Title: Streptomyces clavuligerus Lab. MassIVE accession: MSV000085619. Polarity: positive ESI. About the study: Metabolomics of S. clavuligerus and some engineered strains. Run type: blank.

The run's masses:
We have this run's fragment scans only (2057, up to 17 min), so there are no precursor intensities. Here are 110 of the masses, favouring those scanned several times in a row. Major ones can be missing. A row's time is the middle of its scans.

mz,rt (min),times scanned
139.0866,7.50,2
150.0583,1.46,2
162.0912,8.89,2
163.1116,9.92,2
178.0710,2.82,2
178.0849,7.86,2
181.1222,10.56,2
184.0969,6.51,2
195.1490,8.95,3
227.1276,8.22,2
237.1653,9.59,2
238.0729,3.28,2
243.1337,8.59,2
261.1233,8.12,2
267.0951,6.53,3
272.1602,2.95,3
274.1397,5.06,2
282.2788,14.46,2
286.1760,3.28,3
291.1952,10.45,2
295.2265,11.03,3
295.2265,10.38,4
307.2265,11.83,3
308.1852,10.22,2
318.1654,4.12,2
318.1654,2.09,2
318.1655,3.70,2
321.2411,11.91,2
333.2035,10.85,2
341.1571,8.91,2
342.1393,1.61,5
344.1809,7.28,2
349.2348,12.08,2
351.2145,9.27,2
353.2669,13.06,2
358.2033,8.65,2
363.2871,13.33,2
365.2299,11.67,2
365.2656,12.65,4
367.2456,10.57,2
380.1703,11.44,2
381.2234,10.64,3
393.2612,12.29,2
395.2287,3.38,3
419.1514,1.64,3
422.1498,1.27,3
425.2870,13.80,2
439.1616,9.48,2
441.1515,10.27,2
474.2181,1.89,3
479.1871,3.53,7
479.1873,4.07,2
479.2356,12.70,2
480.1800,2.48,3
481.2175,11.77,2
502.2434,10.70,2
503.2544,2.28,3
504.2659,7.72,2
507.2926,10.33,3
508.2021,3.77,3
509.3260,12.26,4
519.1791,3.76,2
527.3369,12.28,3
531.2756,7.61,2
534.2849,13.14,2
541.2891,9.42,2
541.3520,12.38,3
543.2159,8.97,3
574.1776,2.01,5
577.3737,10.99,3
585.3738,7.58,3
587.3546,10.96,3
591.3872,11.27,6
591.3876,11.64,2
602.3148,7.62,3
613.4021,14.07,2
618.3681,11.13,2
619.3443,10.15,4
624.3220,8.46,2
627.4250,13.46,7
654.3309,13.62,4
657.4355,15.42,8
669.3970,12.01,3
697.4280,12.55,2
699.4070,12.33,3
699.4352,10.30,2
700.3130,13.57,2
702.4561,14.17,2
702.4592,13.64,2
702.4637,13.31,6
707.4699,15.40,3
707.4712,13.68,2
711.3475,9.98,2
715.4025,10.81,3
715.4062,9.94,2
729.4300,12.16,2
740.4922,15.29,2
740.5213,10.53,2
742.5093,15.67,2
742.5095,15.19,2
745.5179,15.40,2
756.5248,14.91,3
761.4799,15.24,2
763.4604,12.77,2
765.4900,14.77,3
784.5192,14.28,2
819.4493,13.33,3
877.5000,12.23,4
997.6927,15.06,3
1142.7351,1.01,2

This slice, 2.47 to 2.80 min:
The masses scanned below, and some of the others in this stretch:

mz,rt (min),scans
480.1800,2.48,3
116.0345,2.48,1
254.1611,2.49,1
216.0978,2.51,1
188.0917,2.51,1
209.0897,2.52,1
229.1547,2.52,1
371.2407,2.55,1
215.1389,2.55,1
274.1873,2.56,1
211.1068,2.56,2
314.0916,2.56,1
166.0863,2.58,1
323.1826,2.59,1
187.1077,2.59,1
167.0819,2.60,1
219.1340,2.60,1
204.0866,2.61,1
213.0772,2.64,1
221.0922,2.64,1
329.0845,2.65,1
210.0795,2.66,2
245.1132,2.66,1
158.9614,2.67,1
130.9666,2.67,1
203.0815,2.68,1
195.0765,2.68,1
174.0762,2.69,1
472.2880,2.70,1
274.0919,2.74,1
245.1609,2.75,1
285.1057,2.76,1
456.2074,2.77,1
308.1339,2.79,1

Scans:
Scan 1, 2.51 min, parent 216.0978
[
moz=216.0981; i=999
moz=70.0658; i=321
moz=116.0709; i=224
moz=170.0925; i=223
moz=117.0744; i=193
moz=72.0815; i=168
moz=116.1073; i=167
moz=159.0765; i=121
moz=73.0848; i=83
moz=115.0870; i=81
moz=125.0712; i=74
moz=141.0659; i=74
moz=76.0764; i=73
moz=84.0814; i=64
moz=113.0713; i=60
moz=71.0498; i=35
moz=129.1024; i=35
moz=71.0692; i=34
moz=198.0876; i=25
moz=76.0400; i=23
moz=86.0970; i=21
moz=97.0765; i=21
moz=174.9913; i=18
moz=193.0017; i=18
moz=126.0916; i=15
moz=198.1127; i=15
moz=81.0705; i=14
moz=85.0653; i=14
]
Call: Ion C8H14N3O4+, likely [M+H]+ of C8H13N3O4; structure open. Estimated probability 0.74. Class: Carboxylic acids and derivatives.
Fragment ions: 70.0658 C4H8N+; 71.0498 C4H7O+; 72.0815 C4H10N+; 76.0400 C2H6NO2+; 76.0764 C3H10NO+; 81.0705 C6H9+; 84.0814 C5H10N+; 85.0653 C5H9O+; 86.0970 C5H12N+; 97.0765 C5H9N2+; 113.0713 C5H9N2O+; 115.0870 C5H11N2O+; 116.0709 C5H10NO2+; 116.1073 C6H14NO+; 125.0712 C6H9N2O+; 126.0916 C7H12NO+; 129.1024 C6H13N2O+; 141.0659 C6H9N2O2+; 159.0765 C6H11N2O3+; 170.0925 C7H12N3O2+; 198.0876 C8H12N3O3+; 216.0981 C8H14N3O4+ precursor

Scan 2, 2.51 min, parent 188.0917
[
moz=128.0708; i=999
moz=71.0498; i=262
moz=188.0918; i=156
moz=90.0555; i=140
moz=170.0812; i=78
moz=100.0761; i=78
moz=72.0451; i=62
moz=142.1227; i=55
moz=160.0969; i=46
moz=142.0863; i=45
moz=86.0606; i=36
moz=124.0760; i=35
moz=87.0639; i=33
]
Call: Ion C8H14NO4+, likely [M+H]+ of C8H13NO4; structure open. Estimated probability 0.74.
Fragment ions: 71.0498 C4H7O+; 72.0451 C3H6NO+; 90.0555 C3H8NO2+; 100.0761 C5H10NO+; 128.0708 C6H10NO2+; 142.0863 C7H12NO2+; 160.0969 C7H14NO3+; 170.0812 C8H12NO3+; 188.0918 C8H14NO4+ precursor

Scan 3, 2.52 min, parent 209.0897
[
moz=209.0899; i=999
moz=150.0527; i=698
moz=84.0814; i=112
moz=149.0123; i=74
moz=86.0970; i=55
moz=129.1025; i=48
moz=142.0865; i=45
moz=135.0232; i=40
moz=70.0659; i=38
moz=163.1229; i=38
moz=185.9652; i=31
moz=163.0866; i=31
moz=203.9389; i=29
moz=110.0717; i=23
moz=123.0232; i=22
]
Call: Ion C8H14N2NaO3+, likely [M+Na]+ of C8H14N2O3; structure open. Estimated probability 0.80.
Structure candidates for C8H14N2O3 [M+Na]+, most likely first: 1-(3-amino-3-oxopropyl)pyrrolidine-2-carboxylic acid, NC(=O)CCN1CCCC1C(=O)O, p=45%; 4-[(4-amino-4-oxobutan-2-yl)amino]but-2-enoic acid, CC(CC(N)=O)NCC=CC(=O)O, p=5%; other, p=50%
Fragment ions: 70.0659 C4H8N+; 84.0814 C5H10N+; 86.0970 C5H12N+; 129.1025 C6H13N2O+; 142.0865 C7H12NO2+; 150.0527 C6H9NNaO2+; 209.0899 C8H14N2NaO3+ precursor

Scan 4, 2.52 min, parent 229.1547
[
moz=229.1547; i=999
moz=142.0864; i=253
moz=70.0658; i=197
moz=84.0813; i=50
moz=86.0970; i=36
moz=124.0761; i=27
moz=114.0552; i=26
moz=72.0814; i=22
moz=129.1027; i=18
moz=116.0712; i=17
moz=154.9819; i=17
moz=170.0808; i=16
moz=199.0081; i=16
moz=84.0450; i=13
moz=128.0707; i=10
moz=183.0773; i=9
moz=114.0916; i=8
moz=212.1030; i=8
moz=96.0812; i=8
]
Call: Composition C11H21N2O3+; not identified further. Estimated probability 1.00. Class: Carboxylic acids and derivatives.
Structure candidates for C11H20N2O3 [M]+, most likely first: Tmap, CC(C(=O)N1CCCC1C(=O)[O-])[N+](C)(C)C, p=53%; other, p=47%
Fragment ions: 70.0658 C4H8N+; 72.0814 C4H10N+; 84.0450 C4H6NO+; 84.0813 C5H10N+; 86.0970 C5H12N+; 114.0552 C5H8NO2+; 116.0712 C5H10NO2+; 124.0761 C7H10NO+; 129.1027 C6H13N2O+; 142.0864 C7H12NO2+; 170.0808 C8H12NO3+; 229.1547 C11H21N2O3+ precursor

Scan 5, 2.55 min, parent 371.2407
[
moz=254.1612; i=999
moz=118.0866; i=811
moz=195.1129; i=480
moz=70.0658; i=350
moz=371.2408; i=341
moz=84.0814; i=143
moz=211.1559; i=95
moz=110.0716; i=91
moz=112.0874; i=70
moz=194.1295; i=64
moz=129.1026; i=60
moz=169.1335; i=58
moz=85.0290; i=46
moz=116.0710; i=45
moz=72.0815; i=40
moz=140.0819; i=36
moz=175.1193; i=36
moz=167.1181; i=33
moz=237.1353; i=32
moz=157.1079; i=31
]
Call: Small ions: 169.1335 C9H17N2O+, 129.1026 C6H13N2O+, 118.0866 C5H12NO2+, 112.0874 C5H10N3+, 110.0716 C5H8N3+, 84.0814 C5H10N+, 70.0658 C4H8N+. Tentative formulas, best first: C16H31N6O4+, score 0.08. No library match.

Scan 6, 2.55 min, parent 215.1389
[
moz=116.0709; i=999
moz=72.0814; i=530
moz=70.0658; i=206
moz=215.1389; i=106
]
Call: [M+H]+ of C10H18N2O3; probably Valylproline, CC(C)C(N)C(=O)N1CCCC1C(=O)O or a near isomer. Estimated probability 0.77. Class: Carboxylic acids and derivatives.
Fragment ions: 70.0658 C4H8N+; 72.0814 C4H10N+; 116.0709 C5H10NO2+; 215.1389 C10H19N2O3+ precursor

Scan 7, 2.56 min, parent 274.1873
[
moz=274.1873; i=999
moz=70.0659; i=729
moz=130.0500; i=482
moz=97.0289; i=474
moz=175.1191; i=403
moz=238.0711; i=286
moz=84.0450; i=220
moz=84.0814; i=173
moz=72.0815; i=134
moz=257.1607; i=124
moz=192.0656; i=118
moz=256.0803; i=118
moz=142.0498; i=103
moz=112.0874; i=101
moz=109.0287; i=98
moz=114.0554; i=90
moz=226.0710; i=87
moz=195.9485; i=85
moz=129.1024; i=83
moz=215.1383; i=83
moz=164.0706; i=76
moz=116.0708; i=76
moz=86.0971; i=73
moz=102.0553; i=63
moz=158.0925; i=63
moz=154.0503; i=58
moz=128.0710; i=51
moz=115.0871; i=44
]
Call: Ion C11H24N5O3+, likely [M+H]+ of C11H23N5O3; structure open. Estimated probability 0.97. Class: Carboxylic acids and derivatives.
Fragment ions: 70.0659 C4H8N+; 72.0815 C4H10N+; 84.0450 C4H6NO+; 84.0814 C5H10N+; 86.0971 C5H12N+; 97.0289 C5H5O2+; 102.0553 C4H8NO2+; 109.0287 C6H5O2+; 112.0874 C5H10N3+; 114.0554 C5H8NO2+; 115.0871 C5H11N2O+; 116.0708 C5H10NO2+; 128.0710 C6H10NO2+; 129.1024 C6H13N2O+; 130.0500 C5H8NO3+; 142.0498 C6H8NO3+; 158.0925 C6H12N3O2+; 175.1191 C6H15N4O2+; 257.1607 C11H21N4O3+; 274.1873 C11H24N5O3+ precursor

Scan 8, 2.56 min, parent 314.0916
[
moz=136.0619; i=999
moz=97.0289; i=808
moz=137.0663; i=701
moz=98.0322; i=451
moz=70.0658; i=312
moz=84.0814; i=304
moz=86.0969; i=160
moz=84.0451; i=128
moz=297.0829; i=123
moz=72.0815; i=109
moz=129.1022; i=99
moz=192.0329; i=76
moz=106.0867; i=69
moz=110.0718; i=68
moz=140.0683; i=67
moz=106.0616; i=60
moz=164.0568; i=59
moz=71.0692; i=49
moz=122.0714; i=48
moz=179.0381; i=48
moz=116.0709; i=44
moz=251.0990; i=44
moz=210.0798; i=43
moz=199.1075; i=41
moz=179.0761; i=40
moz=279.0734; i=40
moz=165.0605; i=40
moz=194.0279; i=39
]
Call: Tentatively 5'-Deoxy-5'-(methylsulfinyl)adenosine, C[S+]([O-])CC1OC(n2cnc3c(N)ncnc32)C(O)C1O or a related isomer (C11H15N5O4S, [M+H]+). Estimated probability 0.69. Class: 5'-deoxyribonucleosides.
Structure candidates for C11H15N5O4S [M+H]+, most likely first: 5'-Deoxy-5'-(methylsulfinyl)adenosine, C[S+]([O-])CC1OC(n2cnc3c(N)ncnc32)C(O)C1O, p=34%; other, p=66%
Fragment ions: 70.0658 C4H8N+; 72.0815 C4H10N+; 84.0451 C4H6NO+; 84.0814 C5H10N+; 86.0969 C5H12N+; 97.0289 C5H5O2+; 106.0867 C4H12NO2+; 110.0718 C5H8N3+; 116.0709 C5H10NO2+; 122.0714 C6H8N3+; 129.1022 C6H13N2O+; 136.0619 C5H6N5+; 164.0568 C6H6N5O+; 192.0329 C6H10NO4S+; 199.1075 C9H15N2O3+

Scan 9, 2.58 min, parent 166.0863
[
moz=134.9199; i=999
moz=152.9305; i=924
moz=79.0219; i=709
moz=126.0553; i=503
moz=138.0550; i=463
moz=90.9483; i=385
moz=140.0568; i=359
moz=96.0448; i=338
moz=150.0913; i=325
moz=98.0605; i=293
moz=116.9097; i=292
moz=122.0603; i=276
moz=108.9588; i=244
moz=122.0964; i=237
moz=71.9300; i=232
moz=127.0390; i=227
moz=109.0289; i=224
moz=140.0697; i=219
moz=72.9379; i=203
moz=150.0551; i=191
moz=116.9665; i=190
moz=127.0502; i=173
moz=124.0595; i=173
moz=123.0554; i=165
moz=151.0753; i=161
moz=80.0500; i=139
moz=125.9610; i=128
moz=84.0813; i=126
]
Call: Ion C9H12NO2+, likely [M+H]+ of C9H11NO2; structure open. Some main peaks are unassigned, so the spectrum may be mixed.

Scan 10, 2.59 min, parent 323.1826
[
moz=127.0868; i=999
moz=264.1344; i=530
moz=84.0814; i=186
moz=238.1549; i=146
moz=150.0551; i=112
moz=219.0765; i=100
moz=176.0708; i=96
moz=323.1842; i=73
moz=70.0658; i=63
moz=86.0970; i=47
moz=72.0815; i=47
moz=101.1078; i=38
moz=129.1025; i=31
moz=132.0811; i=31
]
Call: Best ion formula, uncertain: C14H23N6O3+. Estimated probability 0.58.
Fragment ions: 70.0658 C4H8N+; 72.0815 C4H10N+; 84.0814 C5H10N+; 86.0970 C5H12N+; 127.0868 C6H11N2O+; 150.0551 C8H8NO2+; 176.0708 C10H10NO2+; 219.0765 C11H11N2O3+; 238.1549 C12H20N3O2+; 264.1344 C13H18N3O3+; 323.1842 C14H23N6O3+ precursor

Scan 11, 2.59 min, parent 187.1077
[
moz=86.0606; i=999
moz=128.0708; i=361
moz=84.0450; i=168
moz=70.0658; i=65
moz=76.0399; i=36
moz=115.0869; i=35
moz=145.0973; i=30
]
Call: Appears at about the same time as scan 3, and the two masses fit one molecule, C8H14N2O3, as [M+Na]+ there and [M+H]+ here. The ion is then C8H15N2O3+.
Fragment ions: 70.0658 C4H8N+; 84.0450 C4H6NO+; 86.0606 C4H8NO+; 128.0708 C6H10NO2+

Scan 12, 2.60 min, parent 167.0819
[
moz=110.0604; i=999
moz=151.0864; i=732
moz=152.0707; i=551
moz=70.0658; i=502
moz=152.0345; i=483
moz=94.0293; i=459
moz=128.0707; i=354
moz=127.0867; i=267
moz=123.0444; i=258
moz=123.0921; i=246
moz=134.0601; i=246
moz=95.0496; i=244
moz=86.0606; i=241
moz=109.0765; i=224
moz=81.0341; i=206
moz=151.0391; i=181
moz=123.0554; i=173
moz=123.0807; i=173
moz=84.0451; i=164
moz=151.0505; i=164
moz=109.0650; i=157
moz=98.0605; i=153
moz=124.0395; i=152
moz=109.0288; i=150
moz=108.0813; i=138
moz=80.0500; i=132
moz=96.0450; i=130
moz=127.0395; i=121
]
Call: Precursor loses CO2 to 123.0921. Tentative formulas, best first: C8H11N2O2+, score 0.67. If C8H11N2O2+: assigned product ions: 151.0505 C7H7N2O2+, 128.0707 C6H10NO2+, 124.0395 C6H6NO2+, 123.0921 C7H11N2+, 123.0554 C6H7N2O+, 123.0444 C7H7O2+, 110.0604 C6H8NO+, 109.0765 C6H9N2+, 109.0650 C7H9O+, 109.0288 C6H5O2+, 108.0813 C7H10N+, 98.0605 C5H8NO+, 96.0450 C5H6NO+, 95.0496 C6H7O+, 94.0293 C5H4NO+, 86.0606 C4H8NO+, 84.0451 C4H6NO+, 81.0341 C5H5O+, 80.0500 C5H6N+, 70.0658 C4H8N+. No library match.

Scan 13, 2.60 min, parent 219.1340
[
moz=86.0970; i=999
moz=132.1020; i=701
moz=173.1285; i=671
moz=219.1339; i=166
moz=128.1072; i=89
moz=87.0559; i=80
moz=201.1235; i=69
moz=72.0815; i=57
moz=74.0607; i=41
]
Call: Ion C9H19N2O4+, likely [M+H]+ of C9H18N2O4; structure open. Estimated probability 0.96. Class: Carboxylic acids and derivatives.
Fragment ions: 72.0815 C4H10N+; 74.0607 C3H8NO+; 86.0970 C5H12N+; 87.0559 C3H7N2O+; 128.1072 C7H14NO+; 132.1020 C6H14NO2+; 173.1285 C8H17N2O2+; 201.1235 C9H17N2O3+; 219.1339 C9H19N2O4+ precursor

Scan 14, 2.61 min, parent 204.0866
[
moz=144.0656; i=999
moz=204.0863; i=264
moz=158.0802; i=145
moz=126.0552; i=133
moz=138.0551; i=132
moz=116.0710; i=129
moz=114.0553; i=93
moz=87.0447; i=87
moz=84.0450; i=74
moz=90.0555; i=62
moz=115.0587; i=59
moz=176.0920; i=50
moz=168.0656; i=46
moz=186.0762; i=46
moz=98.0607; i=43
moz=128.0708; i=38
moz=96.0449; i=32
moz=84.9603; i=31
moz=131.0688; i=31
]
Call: Composition C8H14NO5+; not identified further. Estimated probability 1.00.
Fragment ions: 84.0450 C4H6NO+; 87.0447 C4H7O2+; 90.0555 C3H8NO2+; 98.0607 C5H8NO+; 114.0553 C5H8NO2+; 116.0710 C5H10NO2+; 126.0552 C6H8NO2+; 138.0551 C7H8NO2+; 144.0656 C6H10NO3+; 168.0656 C8H10NO3+; 176.0920 C7H14NO4+; 186.0762 C8H12NO4+; 204.0863 C8H14NO5+ precursor

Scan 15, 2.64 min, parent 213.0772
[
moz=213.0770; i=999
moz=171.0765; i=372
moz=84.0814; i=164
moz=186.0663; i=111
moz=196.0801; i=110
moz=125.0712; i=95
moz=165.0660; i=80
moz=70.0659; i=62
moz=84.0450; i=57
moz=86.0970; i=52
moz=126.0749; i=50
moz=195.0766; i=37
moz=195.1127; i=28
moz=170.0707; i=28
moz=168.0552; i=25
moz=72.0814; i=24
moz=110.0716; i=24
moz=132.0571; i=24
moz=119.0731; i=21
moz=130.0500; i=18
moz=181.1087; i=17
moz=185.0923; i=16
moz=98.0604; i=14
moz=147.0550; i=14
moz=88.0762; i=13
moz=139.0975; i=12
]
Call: Precursor loses HCN to 186.0663. Small ions: 125.0712 C6H9N2O+, 84.0450 C4H6NO+, 70.0659 C4H8N+. No confident formula. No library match.

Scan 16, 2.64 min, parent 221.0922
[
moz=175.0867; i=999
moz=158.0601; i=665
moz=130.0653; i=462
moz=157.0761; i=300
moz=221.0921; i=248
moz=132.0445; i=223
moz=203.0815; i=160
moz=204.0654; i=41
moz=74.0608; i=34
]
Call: [M+H]+ of C11H12N2O3; best candidate, uncertain: Oxindolylalanine, NC(CC1C(=O)Nc2ccccc21)C(=O)O. Estimated probability 0.64. Class: Indoles and derivatives.
Structure candidates for C11H12N2O3 [M+H]+, most likely first: Oxindolylalanine, NC(CC1C(=O)Nc2ccccc21)C(=O)O, p=64%; O=C(O)C1CC2c3ccccc3NOC2N1, p=4%; 2-(3-amino-2-oxo-3,4-dihydro-1H-quinolin-4-yl)acetic acid, NC1C(=O)Nc2ccccc2C1CC(=O)O, p=4%; O=C(O)C1CC2(O)c3ccccc3NC2N1, p=3%; other, p=25%
Fragment ions: 130.0653 C9H8N+; 132.0445 C8H6NO+; 157.0761 C10H9N2+; 158.0601 C10H8NO+; 175.0867 C10H11N2O+; 203.0815 C11H11N2O2+; 204.0654 C11H10NO3+; 221.0921 C11H13N2O3+ precursor

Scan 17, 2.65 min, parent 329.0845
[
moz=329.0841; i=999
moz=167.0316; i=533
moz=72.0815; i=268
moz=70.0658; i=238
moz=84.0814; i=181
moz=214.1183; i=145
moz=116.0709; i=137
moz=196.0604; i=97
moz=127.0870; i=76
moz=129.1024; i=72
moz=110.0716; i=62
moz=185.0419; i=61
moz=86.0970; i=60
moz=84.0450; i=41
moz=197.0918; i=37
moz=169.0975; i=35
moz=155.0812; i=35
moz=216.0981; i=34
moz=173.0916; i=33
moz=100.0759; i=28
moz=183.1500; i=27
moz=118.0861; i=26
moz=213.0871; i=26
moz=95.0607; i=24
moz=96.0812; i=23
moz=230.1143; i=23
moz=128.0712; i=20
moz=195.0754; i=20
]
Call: Precursor loses C6H10O5 to 167.0316. Small ions: 127.0870 C6H11N2O+, 116.0709 C5H10NO2+, 110.0716 C5H8N3+, 100.0759 C5H10NO+, 86.0970 C5H12N+, 84.0814 C5H10N+, 84.0450 C4H6NO+, 72.0815 C4H10N+, 70.0658 C4H8N+. No confident formula. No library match.

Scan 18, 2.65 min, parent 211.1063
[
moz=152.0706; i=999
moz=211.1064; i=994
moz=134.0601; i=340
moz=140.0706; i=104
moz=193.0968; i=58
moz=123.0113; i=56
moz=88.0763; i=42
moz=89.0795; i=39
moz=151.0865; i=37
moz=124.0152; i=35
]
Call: Small ions: 152.0706 C8H10NO2+, 140.0706 C7H10NO2+. No confident formula. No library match.

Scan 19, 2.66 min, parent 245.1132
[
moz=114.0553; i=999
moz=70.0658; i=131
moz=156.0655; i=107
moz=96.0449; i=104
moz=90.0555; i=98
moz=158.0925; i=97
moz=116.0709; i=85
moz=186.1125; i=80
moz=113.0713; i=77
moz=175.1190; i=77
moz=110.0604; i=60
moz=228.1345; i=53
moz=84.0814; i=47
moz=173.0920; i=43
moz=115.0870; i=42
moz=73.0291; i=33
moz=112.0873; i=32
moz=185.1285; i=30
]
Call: Composition C10H17N2O5+; not identified further. Estimated probability 0.99. Class: Carboxylic acids and derivatives.
Fragment ions: 70.0658 C4H8N+; 84.0814 C5H10N+; 90.0555 C3H8NO2+; 96.0449 C5H6NO+; 110.0604 C6H8NO+; 113.0713 C5H9N2O+; 114.0553 C5H8NO2+; 115.0870 C5H11N2O+; 116.0709 C5H10NO2+; 156.0655 C7H10NO3+; 173.0920 C7H13N2O3+; 186.1125 C9H16NO3+

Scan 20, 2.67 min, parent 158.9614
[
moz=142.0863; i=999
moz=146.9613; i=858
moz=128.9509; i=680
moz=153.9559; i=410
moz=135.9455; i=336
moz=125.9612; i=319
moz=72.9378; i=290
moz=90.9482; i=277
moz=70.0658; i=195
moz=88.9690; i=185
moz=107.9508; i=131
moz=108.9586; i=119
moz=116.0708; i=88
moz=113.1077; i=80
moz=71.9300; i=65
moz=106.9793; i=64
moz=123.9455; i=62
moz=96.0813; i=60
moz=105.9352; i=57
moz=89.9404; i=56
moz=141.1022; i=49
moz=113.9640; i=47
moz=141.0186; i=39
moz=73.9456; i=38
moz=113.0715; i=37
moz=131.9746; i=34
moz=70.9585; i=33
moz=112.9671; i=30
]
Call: Reads as salt cluster ion. Estimated probability 0.80.

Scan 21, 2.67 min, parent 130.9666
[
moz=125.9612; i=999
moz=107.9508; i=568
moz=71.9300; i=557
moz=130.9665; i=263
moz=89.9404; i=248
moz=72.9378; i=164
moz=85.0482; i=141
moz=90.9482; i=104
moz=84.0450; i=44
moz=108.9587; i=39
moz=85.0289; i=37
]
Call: Reads as inorganic or metal-containing ion. Estimated probability 0.80.

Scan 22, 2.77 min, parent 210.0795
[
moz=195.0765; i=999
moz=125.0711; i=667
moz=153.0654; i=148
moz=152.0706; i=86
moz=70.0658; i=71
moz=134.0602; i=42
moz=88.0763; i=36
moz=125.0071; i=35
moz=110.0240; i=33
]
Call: Small ions: 70.0658 C4H8N+. No confident formula. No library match.

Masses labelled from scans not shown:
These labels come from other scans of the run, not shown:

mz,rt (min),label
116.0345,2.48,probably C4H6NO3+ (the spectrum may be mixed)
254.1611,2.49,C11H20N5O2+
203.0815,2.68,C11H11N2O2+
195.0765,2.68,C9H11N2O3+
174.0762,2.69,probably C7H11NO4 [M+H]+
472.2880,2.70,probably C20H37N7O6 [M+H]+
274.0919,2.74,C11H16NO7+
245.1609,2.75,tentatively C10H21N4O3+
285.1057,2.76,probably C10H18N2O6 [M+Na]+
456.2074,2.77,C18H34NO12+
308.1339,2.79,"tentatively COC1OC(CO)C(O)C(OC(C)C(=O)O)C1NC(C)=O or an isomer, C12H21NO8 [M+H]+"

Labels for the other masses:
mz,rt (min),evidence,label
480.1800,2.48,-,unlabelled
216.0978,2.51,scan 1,probably C8H13N3O4 [M+H]+
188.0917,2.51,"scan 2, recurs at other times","probably C8H13NO4 [M+H]+ (perhaps background, or a peak's tail)"
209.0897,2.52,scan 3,probably C8H14N2O3 [M+Na]+
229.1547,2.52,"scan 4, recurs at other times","C11H21N2O3+ (perhaps background, or a peak's tail)"
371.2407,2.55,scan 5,unlabelled
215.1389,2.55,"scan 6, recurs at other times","likely Valylproline or an isomer, C10H18N2O3 [M+H]+ (perhaps background, or a peak's tail)"
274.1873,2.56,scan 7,probably C11H23N5O3 [M+H]+
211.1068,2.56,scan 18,unlabelled
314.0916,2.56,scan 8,"tentatively 5'-Deoxy-5'-(methylsulfinyl)adenosine or an isomer, C11H15N5O4S [M+H]+"
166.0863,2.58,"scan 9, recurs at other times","probably C9H11NO2 [M+H]+ (the spectrum may be mixed) (perhaps background, or a peak's tail)"
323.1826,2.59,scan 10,tentatively C14H23N6O3+
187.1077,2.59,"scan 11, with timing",probably [M+H]+ of the molecule that gives 209.0897 (C8H14N2O3)
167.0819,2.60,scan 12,unlabelled
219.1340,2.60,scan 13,probably C9H18N2O4 [M+H]+
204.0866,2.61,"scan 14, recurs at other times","C8H14NO5+ (perhaps background, or a peak's tail)"
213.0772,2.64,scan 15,unlabelled
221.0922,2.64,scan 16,"tentatively Oxindolylalanine, C11H12N2O3 [M+H]+"
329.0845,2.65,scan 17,unlabelled
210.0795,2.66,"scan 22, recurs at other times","unlabelled (perhaps background, or a peak's tail)"
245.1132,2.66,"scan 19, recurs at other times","C10H17N2O5+ (perhaps background, or a peak's tail)"
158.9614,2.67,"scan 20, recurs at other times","probably a salt cluster ion (perhaps background, or a peak's tail)"
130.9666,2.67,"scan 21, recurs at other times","probably an inorganic or metal-containing ion (perhaps background, or a peak's tail)"

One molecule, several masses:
- At 2.52 min, 2 masses probably come from one molecule, C8H14N2O3: 209.0897 [M+Na]+ and 187.1077 [M+H]+.